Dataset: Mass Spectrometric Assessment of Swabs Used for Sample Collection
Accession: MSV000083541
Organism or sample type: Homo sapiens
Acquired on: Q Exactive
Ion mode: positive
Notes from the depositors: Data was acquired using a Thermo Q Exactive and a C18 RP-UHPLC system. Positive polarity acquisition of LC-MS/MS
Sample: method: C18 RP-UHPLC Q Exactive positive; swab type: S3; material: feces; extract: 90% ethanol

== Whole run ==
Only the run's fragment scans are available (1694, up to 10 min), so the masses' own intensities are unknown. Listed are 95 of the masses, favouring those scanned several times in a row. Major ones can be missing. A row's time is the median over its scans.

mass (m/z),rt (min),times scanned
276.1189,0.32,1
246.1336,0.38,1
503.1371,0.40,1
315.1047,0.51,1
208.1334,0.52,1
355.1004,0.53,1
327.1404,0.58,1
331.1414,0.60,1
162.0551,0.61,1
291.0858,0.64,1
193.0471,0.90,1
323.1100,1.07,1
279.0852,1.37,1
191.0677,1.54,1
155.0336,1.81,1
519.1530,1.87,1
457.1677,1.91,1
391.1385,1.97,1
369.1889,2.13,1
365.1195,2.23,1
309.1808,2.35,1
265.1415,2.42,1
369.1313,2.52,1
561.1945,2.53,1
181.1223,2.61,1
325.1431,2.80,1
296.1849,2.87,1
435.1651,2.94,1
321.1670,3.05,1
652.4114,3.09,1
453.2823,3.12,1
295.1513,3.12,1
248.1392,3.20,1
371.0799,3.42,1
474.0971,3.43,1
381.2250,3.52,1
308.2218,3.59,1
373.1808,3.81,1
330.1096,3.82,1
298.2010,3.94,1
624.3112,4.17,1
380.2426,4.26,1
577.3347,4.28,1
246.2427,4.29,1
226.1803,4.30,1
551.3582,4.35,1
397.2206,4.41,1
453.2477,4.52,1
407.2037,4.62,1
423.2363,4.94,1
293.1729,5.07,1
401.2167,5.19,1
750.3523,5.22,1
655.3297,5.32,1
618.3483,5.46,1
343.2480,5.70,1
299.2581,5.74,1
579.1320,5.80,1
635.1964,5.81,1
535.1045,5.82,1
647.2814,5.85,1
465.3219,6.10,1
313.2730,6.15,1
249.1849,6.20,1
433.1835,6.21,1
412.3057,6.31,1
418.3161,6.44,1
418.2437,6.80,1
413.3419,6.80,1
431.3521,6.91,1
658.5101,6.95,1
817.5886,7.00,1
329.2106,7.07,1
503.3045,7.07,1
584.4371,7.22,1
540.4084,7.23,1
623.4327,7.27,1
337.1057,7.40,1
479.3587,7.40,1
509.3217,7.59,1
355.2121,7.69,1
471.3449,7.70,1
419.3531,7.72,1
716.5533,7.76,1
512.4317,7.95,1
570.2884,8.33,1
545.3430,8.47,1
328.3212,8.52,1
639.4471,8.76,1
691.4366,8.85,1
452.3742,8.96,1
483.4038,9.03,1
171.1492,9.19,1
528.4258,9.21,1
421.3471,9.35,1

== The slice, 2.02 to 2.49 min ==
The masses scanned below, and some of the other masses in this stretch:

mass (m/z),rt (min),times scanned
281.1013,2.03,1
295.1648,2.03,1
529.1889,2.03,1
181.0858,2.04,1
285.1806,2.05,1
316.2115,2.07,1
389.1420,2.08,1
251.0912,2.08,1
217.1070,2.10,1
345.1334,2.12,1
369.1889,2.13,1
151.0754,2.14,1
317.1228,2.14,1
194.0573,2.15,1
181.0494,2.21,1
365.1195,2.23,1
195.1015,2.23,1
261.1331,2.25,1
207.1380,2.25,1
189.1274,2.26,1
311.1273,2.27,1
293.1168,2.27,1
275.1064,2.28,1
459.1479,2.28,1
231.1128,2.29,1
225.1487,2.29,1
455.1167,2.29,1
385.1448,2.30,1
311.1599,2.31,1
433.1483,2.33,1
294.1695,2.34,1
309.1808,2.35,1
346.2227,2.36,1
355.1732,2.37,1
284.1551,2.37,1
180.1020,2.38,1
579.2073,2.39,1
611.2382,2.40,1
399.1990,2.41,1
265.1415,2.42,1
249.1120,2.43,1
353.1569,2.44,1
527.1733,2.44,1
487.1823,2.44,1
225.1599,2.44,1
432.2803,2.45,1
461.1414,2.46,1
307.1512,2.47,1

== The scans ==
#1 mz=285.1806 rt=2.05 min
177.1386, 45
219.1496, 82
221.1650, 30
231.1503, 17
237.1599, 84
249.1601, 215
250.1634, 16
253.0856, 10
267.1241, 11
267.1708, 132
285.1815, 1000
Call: C14H25N2O4+; most likely C14H24N2O4 as [M+H]+. No structure assigned.
Peaks:
  285.1815 = C14H25N2O4+ (precursor)
  267.1708 = C14H23N2O3+ (H2O lost)
  249.1601 = C14H21N2O2+ (2 H2O lost)
  237.1599 = C13H21N2O2+ (CH4O2 lost)
  231.1503 = C14H19N2O+ (3 H2O lost)
  221.1650 = C13H21N2O+ (CH2O2 + H2O lost)
  219.1496 = C13H19N2O+
  177.1386 = C11H17N2+
Ranked candidates for C14H24N2O4 [M+H]+:
  CC(C)(C)CCc1cn2c(n1)C(O)C(O)C(O)C2CO: 16%
  CCCCCCc1cnc(C(O)C(O)C(O)CO)cn1 (in silico): 3%
  something else: 81%

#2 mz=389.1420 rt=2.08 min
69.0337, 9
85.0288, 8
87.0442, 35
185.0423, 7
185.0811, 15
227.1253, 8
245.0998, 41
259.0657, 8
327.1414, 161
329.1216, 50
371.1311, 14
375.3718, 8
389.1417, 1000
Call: C15H26NaO10+; most likely C15H26O10 as [M+Na]+. No structure assigned.
Peaks:
  389.1417 = C15H26NaO10+ (precursor)
  371.1311 = C15H24NaO9+ (H2O lost)
  329.1216 = C13H22NaO8+ (C2H4O2 lost)
  327.1414 = C14H24NaO7+ (CH2O3 lost)
  259.0657 = C7H15O10+
  245.0998 = C9H18NaO6+
  227.1253 = C10H20NaO4+
  185.0811 = C9H13O4+
  185.0423 = C6H10NaO5+
  87.0442 = C4H7O2+
  85.0288 = C4H5O2+
  69.0337 = C4H5O+
Ranked candidates for C15H26O10 [M+Na]+:
  CC(C)OC1OC(COC(=O)CC(C)(O)CC(=O)O)C(O)C(O)C1O: 10%
  CC(C)OC1OC(CO)C(OC(=O)CC(C)(O)CC(=O)O)C(O)C1O: 4%
  something else: 86%

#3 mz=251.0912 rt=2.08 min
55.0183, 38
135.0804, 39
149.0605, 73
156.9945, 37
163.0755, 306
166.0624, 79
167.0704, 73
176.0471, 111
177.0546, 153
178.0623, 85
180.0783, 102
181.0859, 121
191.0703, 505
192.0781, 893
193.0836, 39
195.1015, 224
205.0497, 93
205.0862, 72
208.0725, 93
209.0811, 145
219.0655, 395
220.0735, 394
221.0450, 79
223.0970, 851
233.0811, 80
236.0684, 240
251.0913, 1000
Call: Ion formula C13H15O5+; adduct and structure open.
Peaks:
  251.0913 = C13H15O5+ (precursor)
  236.0684 = C12H12O5+•
  233.0811 = C13H13O4+ (H2O lost)
  223.0970 = C12H15O4+ (CO lost)
  221.0450 = C11H9O5+ (C2H6 lost)
  220.0735 = C12H12O4+•
  219.0655 = C12H11O4+ (CH4O lost)
  209.0811 = C11H13O4+ (C2H2O lost)
  208.0725 = C11H12O4+•
  205.0862 = C12H13O3+ (CH2O2 lost)
  205.0497 = C11H9O4+ (C2H6O lost)
  195.1015 = C11H15O3+ (C2O2 lost)
  192.0781 = C11H12O3+•
  191.0703 = C11H11O3+ (C2H4O2 lost)
  181.0859 = C10H13O3+ (C3H2O2 lost)
  180.0783 = C10H12O3+•
  177.0546 = C10H9O3+ (C3H6O2 lost)
  176.0471 = C10H8O3+•
  167.0704 = C9H11O3+ (C4H4O2 lost)
  163.0755 = C10H11O2+ (C3H4O3 lost)
  149.0605 = C9H9O2+
  135.0804 = C9H11O+
  55.0183 = C3H3O+

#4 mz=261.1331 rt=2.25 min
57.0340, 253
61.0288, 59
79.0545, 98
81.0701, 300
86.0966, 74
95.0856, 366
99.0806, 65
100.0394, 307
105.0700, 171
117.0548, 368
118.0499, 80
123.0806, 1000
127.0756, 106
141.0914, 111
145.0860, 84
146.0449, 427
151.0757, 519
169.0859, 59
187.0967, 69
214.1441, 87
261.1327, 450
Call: Ion formula C12H21O6+; adduct and structure open.
Peaks:
  261.1327 = C12H21O6+ (precursor)
  187.0967 = C9H15O4+ (C3H6O2 lost)
  169.0859 = C9H13O3+ (C3H8O3 lost)
  151.0757 = C9H11O2+
  145.0860 = C7H13O3+
  141.0914 = C8H13O2+
  127.0756 = C7H11O2+
  123.0806 = C8H11O+
  117.0548 = C5H9O3+
  105.0700 = C8H9+
  99.0806 = C6H11O+
  95.0856 = C7H11+
  81.0701 = C6H9+
  79.0545 = C6H7+
  61.0288 = C2H5O2+
  57.0340 = C3H5O+

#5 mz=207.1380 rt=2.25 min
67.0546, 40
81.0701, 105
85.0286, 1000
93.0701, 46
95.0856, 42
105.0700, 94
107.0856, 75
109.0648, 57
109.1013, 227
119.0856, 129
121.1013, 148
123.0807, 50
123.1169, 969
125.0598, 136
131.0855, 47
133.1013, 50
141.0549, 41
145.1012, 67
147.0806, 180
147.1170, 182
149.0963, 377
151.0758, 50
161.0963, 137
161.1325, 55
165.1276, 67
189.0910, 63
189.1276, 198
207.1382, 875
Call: Ion formula C13H19O2+; adduct and structure open.
Peaks:
  207.1382 = C13H19O2+ (precursor)
  189.1276 = C13H17O+ (H2O lost)
  165.1276 = C11H17O+ (C2H2O lost)
  161.1325 = C12H17+ (CH2O2 lost)
  161.0963 = C11H13O+ (C2H6O lost)
  151.0758 = C9H11O2+ (C4H8 lost)
  149.0963 = C10H13O+ (C3H6O lost)
  147.1170 = C11H15+ (C2H4O2 lost)
  147.0806 = C10H11O+ (C3H8O lost)
  145.1012 = C11H13+ (C2H6O2 lost)
  133.1013 = C10H13+ (C3H6O2 lost)
  131.0855 = C10H11+ (C3H8O2 lost)
  125.0598 = C7H9O2+ (C6H10 lost)
  123.1169 = C9H15+ (C4H4O2 lost)
  123.0807 = C8H11O+ (C5H8O lost)
  119.0856 = C9H11+ (C4H8O2 lost)
  109.1013 = C8H13+ (C5H6O2 lost)
  109.0648 = C7H9O+ (C6H10O lost)
  107.0856 = C8H11+
  105.0700 = C8H9+
  95.0856 = C7H11+
  93.0701 = C7H9+
  85.0286 = C4H5O2+
  81.0701 = C6H9+
  67.0546 = C5H7+

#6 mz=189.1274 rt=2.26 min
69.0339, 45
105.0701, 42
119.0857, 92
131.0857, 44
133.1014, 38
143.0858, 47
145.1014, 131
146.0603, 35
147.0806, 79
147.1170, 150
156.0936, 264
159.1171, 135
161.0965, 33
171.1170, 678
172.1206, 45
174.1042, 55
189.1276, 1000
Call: Ion formula C13H17O+; adduct and structure open.
Peaks:
  189.1276 = C13H17O+ (precursor)
  171.1170 = C13H15+ (H2O lost)
  161.0965 = C11H13O+ (C2H4 lost)
  159.1171 = C12H15+ (CH2O lost)
  156.0936 = C12H12+•
  147.1170 = C11H15+ (C2H2O lost)
  147.0806 = C10H11O+ (C3H6 lost)
  145.1014 = C11H13+ (C2H4O lost)
  143.0858 = C11H11+ (C2H6O lost)
  133.1014 = C10H13+ (C3H4O lost)
  131.0857 = C10H11+ (C3H6O lost)
  119.0857 = C9H11+ (C4H6O lost)
  105.0701 = C8H9+ (C5H8O lost)
  69.0339 = C4H5O+

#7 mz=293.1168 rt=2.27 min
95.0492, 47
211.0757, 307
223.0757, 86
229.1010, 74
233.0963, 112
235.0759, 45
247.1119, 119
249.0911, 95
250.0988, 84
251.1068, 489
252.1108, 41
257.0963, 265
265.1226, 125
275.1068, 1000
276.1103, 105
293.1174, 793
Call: Ion formula C19H17O3+; adduct and structure open.
Peaks:
  293.1174 = C19H17O3+ (precursor)
  275.1068 = C19H15O2+ (H2O lost)
  265.1226 = C18H17O2+ (CO lost)
  257.0963 = C19H13O+ (2 H2O lost)
  251.1068 = C17H15O2+ (C2H2O lost)
  249.0911 = C17H13O2+ (C2H4O lost)
  247.1119 = C18H15O+ (CH2O2 lost)
  235.0759 = C16H11O2+ (C3H6O lost)
  233.0963 = C17H13O+ (C2H4O2 lost)
  229.1010 = C18H13+ (CH2O2 + H2O lost)
  223.0757 = C15H11O2+ (C4H6O lost)
  211.0757 = C14H11O2+ (C5H6O lost)
  95.0492 = C6H7O+
Ranked candidates for C19H16O3 [M+H]+:
  O=C1C=CC=Cc2ccc(O)c(c2)-c2cc(ccc2O)CC1 (in silico): 13%
  O=C1C=CC=CCc2ccc(O)c(c2)-c2cc(ccc2O)C1 (in silico): 4%
  something else: 83%

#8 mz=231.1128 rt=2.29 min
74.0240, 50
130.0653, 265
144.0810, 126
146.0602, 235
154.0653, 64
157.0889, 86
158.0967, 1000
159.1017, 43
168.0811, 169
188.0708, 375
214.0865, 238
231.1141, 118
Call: Level 2: Tetrahydroharman-3-carboxylic acid | C13H14N2O2 | [M+H]+ | CC1NC(C(=O)O)Cc2c1[nH]c1ccccc21.
Peaks:
  231.1141 = C13H15N2O2+ (precursor)
  214.0865 = C13H12NO2+ (NH3 lost)
  188.0708 = C11H10NO2+ (C2H5N lost)
  168.0811 = C12H10N+ (CH5NO2 lost)
  158.0967 = C11H12N+ (C2H3NO2 lost)
  154.0653 = C11H8N+ (C2H7NO2 lost)
  146.0602 = C9H8NO+ (C4H7NO lost)
  144.0810 = C10H10N+ (C3H5NO2 lost)
  130.0653 = C9H8N+ indolylmethyl (quinolinium)
  74.0240 = C2H4NO2+

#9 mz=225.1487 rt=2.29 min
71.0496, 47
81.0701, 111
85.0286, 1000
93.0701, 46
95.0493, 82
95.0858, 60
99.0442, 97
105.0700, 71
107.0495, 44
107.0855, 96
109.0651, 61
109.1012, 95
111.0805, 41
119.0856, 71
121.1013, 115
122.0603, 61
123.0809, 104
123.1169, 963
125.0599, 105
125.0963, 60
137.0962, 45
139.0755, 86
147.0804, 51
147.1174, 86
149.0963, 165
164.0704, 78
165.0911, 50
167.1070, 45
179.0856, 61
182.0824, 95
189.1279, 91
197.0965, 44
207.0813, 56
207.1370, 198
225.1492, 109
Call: Ion formula C13H21O3+; adduct and structure open.
Peaks:
  225.1492 = C13H21O3+ (precursor)
  189.1279 = C13H17O+ (2 H2O lost)
  167.1070 = C10H15O2+ (C3H6O lost)
  165.0911 = C10H13O2+ (C3H8O lost)
  149.0963 = C10H13O+ (C3H8O2 lost)
  147.1174 = C11H15+ (C2H6O3 lost)
  147.0804 = C10H11O+
  139.0755 = C8H11O2+ (C5H10O lost)
  137.0962 = C9H13O+ (C4H8O2 lost)
  125.0599 = C7H9O2+
  123.1169 = C9H15+
  123.0809 = C8H11O+
  119.0856 = C9H11+
  111.0805 = C7H11O+
  109.1012 = C8H13+
  109.0651 = C7H9O+
  107.0855 = C8H11+
  107.0495 = C7H7O+
  105.0700 = C8H9+
  99.0442 = C5H7O2+
  95.0858 = C7H11+
  95.0493 = C6H7O+
  93.0701 = C7H9+
  85.0286 = C4H5O2+
  81.0701 = C6H9+
  71.0496 = C4H7O+

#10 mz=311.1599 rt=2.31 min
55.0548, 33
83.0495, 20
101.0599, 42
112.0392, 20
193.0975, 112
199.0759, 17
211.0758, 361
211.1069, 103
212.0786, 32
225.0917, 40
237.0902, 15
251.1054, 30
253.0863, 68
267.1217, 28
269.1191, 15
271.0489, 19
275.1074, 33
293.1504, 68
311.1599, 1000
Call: Level 4: C15H22N2O5 | [M+H]+.
Peaks:
  311.1599 = C15H23N2O5+ (precursor)
  293.1504 = C15H21N2O4+ (H2O lost)
  211.1069 = C10H15N2O3+
  211.0758 = C14H11O2+
  199.0759 = C13H11O2+
  193.0975 = C10H13N2O2+
  112.0392 = C5H6NO2+
  101.0599 = C5H9O2+
  83.0495 = C5H7O+
  55.0548 = C4H7+

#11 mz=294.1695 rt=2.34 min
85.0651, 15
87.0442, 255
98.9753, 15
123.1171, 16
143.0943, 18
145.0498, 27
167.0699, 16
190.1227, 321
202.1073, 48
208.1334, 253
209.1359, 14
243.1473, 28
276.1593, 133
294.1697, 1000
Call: Ion formula C16H24NO4+; adduct and structure open.
Peaks:
  294.1697 = C16H24NO4+ (precursor)
  276.1593 = C16H22NO3+ (H2O lost)
  208.1334 = C12H18NO2+ (C4H6O2 lost)
  202.1073 = C9H16NO4+ (C7H8 lost)
  190.1227 = C12H16NO+
  167.0699 = C9H11O3+
  145.0498 = C6H9O4+
  123.1171 = C9H15+
  87.0442 = C4H7O2+
  85.0651 = C5H9O+

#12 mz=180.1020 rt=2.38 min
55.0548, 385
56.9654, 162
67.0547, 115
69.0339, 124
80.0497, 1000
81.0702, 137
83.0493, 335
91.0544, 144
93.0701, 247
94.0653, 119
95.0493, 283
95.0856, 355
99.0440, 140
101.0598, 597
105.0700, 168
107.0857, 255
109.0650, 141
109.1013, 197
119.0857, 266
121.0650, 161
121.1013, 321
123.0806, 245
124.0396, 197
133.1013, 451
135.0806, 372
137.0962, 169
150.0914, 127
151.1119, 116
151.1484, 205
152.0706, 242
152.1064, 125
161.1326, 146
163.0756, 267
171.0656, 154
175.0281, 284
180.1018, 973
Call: Ion formula C10H14NO2+; adduct and structure open.
Peaks:
  180.1018 = C10H14NO2+ (precursor)
  163.0756 = C10H11O2+ (NH3 lost)
  152.1064 = C9H14NO+ (CO lost)
  152.0706 = C8H10NO2+ (C2H4 lost)
  150.0914 = C9H12NO+ (CH2O lost)
  137.0962 = C9H13O+ (HNCO lost)
  135.0806 = C9H11O+ (CH3NO lost)
  124.0396 = C6H6NO2+ (C4H8 lost)
  123.0806 = C8H11O+ (C2H3NO lost)
  121.0650 = C8H9O+ (C2H5NO lost)
  119.0857 = C9H11+ (CH3NO2 lost)
  109.1013 = C8H13+ (C2HNO2 lost)
  109.0650 = C7H9O+ (C3H5NO lost)
  107.0857 = C8H11+ (C2H3NO2 lost)
  105.0700 = C8H9+ (C2H5NO2 lost)
  101.0598 = C5H9O2+ (C5H5N lost)
  99.0440 = C5H7O2+ (C5H7N lost)
  95.0856 = C7H11+ (C3H3NO2 lost)
  95.0493 = C6H7O+ (C4H7NO lost)
  94.0653 = C6H8N+ (C4H6O2 lost)
  93.0701 = C7H9+ (C3H5NO2 lost)
  91.0544 = C7H7+ (C3H7NO2 lost)
  83.0493 = C5H7O+ (C5H7NO lost)
  81.0702 = C6H9+ (C4H5NO2 lost)
  80.0497 = C5H6N+
  69.0339 = C4H5O+
  67.0547 = C5H7+
  55.0548 = C4H7+
Ranked candidates for C10H14NO2 [M]+:
  carboxybutylpyridinium, O=C(O)CCCC[n+]1ccccc1: 12%
  something else: 88%

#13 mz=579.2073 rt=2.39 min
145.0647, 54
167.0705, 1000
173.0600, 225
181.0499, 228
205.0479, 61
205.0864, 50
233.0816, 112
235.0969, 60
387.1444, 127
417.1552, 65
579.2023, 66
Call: Ion formula C28H35O13+; adduct and structure open.
Peaks:
  579.2023 = C28H35O13+ (precursor)
  417.1552 = C22H25O8+
  387.1444 = C21H23O7+
  235.0969 = C13H15O4+
  233.0816 = C13H13O4+
  205.0864 = C12H13O3+
  181.0499 = C9H9O4+
  173.0600 = C11H9O2+
  167.0705 = C9H11O3+
  145.0647 = C10H9O+
Ranked candidates for C28H36O14 [M+H-H2O]+:
  COc1cc(C2OCC3(OC4OC(CO)C(O)C(O)C4O)C(c4cc(OC)c(O)c(OC)c4)OCC23)cc(OC)c1O: 15%
  something else: 85%

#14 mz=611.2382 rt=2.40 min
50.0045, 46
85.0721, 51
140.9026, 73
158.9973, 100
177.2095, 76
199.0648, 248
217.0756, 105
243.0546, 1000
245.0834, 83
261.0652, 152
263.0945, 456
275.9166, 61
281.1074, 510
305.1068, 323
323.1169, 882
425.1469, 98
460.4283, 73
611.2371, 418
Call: Ion C33H34F3N2O6+; neutral C33H33F3N2O6, RDBE 17; structure open.
Peaks:
  611.2371 = C33H34F3N2O6+ (precursor)
  425.1469 = C24H20F3N2O2+
  305.1068 = C22H13N2+
  281.1074 = C20H13N2+
  261.0652 = C16H9N2O2+
  217.0756 = C15H9N2+

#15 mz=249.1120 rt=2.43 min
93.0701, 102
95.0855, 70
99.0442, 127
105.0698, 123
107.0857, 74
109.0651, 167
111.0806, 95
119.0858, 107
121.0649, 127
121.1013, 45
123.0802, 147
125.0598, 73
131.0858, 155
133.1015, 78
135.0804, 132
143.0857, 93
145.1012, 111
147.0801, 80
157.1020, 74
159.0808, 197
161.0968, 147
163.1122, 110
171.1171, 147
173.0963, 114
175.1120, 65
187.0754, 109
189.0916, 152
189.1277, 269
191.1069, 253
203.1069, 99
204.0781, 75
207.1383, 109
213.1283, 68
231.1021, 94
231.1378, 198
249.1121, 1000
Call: Ion formula C14H17O4+; adduct and structure open.
Peaks:
  249.1121 = C14H17O4+ (precursor)
  231.1021 = C14H15O3+ (H2O lost)
  204.0781 = C12H12O3+•
  203.1069 = C13H15O2+ (CH2O2 lost)
  191.1069 = C12H15O2+ (C2H2O2 lost)
  189.0916 = C12H13O2+ (C2H4O2 lost)
  187.0754 = C12H11O2+ (C2H6O2 lost)
  175.1120 = C12H15O+ (C2H2O3 lost)
  173.0963 = C12H13O+ (C2H4O3 lost)
  171.1171 = C13H15+ (CH2O4 lost)
  163.1122 = C11H15O+ (C3H2O3 lost)
  161.0968 = C11H13O+ (C3H4O3 lost)
  159.0808 = C11H11O+ (C3H6O3 lost)
  157.1020 = C12H13+ (C2H4O4 lost)
  147.0801 = C10H11O+
  145.1012 = C11H13+
  143.0857 = C11H11+
  135.0804 = C9H11O+
  133.1015 = C10H13+
  131.0858 = C10H11+
  125.0598 = C7H9O2+
  123.0802 = C8H11O+
  121.0649 = C8H9O+
  119.0858 = C9H11+
  111.0806 = C7H11O+
  109.0651 = C7H9O+
  107.0857 = C8H11+
  105.0698 = C8H9+
  99.0442 = C5H7O2+
  95.0855 = C7H11+
  93.0701 = C7H9+

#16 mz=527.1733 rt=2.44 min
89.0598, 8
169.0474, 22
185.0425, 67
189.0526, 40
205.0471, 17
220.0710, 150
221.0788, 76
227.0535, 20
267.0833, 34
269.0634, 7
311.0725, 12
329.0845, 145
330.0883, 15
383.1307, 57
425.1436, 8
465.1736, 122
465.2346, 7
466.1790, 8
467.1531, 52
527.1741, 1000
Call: C22H32NaO13+; most likely C22H32O13 as [M+Na]+. No structure assigned. Likely class: Saccharolipids.
Peaks:
  527.1741 = C22H32NaO13+ (precursor)
  467.1531 = C20H28NaO11+ (C2H4O2 lost)
  465.1736 = C21H30NaO10+ (CH2O3 lost)
  383.1307 = C16H24NaO9+
  329.0845 = C12H18NaO9+
  269.0634 = C10H14NaO7+
  267.0833 = C11H16NaO6+
  227.0535 = C8H12NaO6+
  221.0788 = C10H14NaO4+
  220.0710 = C10H13NaO4+•
  205.0471 = C9H10NaO4+
  189.0526 = C9H10NaO3+
  185.0425 = C6H10NaO5+
  169.0474 = C6H10NaO4+
  89.0598 = C4H9O2+
Ranked candidates for C22H32O13 [M+Na]+:
  COc1cc(CCO)cc(OC)c1OC1OC(COC(=O)CC(C)(O)CC(=O)O)C(O)C(O)C1O (in silico): 10%
  COc1cc(CC(O)CO)ccc1OC1OC(COC(=O)CC(C)(O)CC(=O)O)C(O)C(O)C1O (in silico): 4%
  something else: 86%

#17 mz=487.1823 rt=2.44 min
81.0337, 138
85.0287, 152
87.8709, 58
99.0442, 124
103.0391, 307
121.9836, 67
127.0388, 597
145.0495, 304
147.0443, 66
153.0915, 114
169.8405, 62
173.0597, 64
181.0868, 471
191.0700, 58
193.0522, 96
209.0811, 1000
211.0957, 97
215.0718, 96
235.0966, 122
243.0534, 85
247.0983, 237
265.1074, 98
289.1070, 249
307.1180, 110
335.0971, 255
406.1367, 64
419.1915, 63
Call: Ion formula C22H31O12+; adduct and structure open.
Peaks:
  335.0971 = C13H19O10+
  307.1180 = C16H19O6+
  289.1070 = C16H17O5+
  265.1074 = C14H17O5+
  235.0966 = C13H15O4+
  211.0957 = C11H15O4+
  209.0811 = C11H13O4+
  191.0700 = C11H11O3+
  181.0868 = C10H13O3+
  173.0597 = C11H9O2+
  153.0915 = C9H13O2+
  147.0443 = C9H7O2+
  145.0495 = C6H9O4+
  127.0388 = C6H7O3+
  103.0391 = C4H7O3+
  99.0442 = C5H7O2+
  85.0287 = C4H5O2+
  81.0337 = C5H5O+

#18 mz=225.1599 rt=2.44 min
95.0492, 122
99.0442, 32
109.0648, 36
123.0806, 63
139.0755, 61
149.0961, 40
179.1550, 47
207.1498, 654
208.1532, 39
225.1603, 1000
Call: C12H21N2O2+; most likely C12H20N2O2 as [M+H]+. No structure assigned.
Peaks:
  225.1603 = C12H21N2O2+ (precursor)
  207.1498 = C12H19N2O+ (H2O lost)
  179.1550 = C11H19N2+ (CH2O2 lost)
  149.0961 = C10H13O+ (C2H8N2O lost)
  139.0755 = C8H11O2+ (C4H10N2 lost)
  123.0806 = C8H11O+
  109.0648 = C7H9O+
  99.0442 = C5H7O2+
  95.0492 = C6H7O+

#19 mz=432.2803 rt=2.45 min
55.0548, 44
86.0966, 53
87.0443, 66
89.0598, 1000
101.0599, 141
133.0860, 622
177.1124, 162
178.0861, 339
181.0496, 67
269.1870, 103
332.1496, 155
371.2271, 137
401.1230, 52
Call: Ion formula C18H42NO10+; adduct and structure open. Likely class: Organooxygen compounds.
Peaks:
  371.2271 = C16H35O9+ (C2H7NO lost)
  181.0496 = C9H9O4+
  178.0861 = C10H12NO2+
  177.1124 = C8H17O4+
  133.0860 = C6H13O3+
  101.0599 = C5H9O2+
  89.0598 = C4H9O2+
  87.0443 = C4H7O2+
  55.0548 = C4H7+

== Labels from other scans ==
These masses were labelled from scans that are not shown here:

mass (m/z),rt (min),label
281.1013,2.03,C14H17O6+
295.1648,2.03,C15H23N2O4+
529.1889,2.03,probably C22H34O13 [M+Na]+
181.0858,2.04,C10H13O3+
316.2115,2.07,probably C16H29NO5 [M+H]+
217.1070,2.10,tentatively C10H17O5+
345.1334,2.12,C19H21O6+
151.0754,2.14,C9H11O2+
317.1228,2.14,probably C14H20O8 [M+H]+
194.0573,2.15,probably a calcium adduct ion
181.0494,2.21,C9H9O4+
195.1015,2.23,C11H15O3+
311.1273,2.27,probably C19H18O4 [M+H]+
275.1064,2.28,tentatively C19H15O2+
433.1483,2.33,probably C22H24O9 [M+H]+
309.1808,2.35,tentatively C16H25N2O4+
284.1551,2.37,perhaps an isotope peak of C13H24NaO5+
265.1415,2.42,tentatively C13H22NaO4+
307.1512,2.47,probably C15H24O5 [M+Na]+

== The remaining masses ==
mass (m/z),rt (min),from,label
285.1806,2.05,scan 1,probably C14H24N2O4 [M+H]+
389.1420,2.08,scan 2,probably C15H26O10 [M+Na]+
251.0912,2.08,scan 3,C13H15O5+
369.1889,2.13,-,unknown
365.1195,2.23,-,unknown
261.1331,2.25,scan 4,C12H21O6+
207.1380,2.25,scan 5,C13H19O2+
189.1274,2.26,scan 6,C13H17O+
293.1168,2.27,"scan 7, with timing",probably [M+H-H2O]+ of the molecule that gives 311.1273 (C19H18O4)
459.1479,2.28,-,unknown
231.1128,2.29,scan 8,"putatively Tetrahydroharman-3-carboxylic acid, C13H14N2O2 [M+H]+"
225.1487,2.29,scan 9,C13H21O3+
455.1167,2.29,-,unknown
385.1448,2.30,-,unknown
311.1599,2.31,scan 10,probably C15H22N2O5 [M+H]+
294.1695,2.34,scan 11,C16H24NO4+
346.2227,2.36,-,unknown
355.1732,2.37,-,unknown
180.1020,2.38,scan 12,C10H14NO2+
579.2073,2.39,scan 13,C28H35O13+
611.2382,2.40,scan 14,C33H34F3N2O6+
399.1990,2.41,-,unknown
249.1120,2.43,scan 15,C14H17O4+
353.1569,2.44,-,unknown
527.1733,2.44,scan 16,probably C22H32O13 [M+Na]+
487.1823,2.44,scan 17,C22H31O12+
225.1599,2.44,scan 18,probably C12H20N2O2 [M+H]+
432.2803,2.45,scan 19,C18H42NO10+
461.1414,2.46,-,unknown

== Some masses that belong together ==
- At 2.27 min, 2 masses probably come from one molecule, C19H18O4: 311.1273 [M+H]+ and 293.1168 [M+H-H2O]+.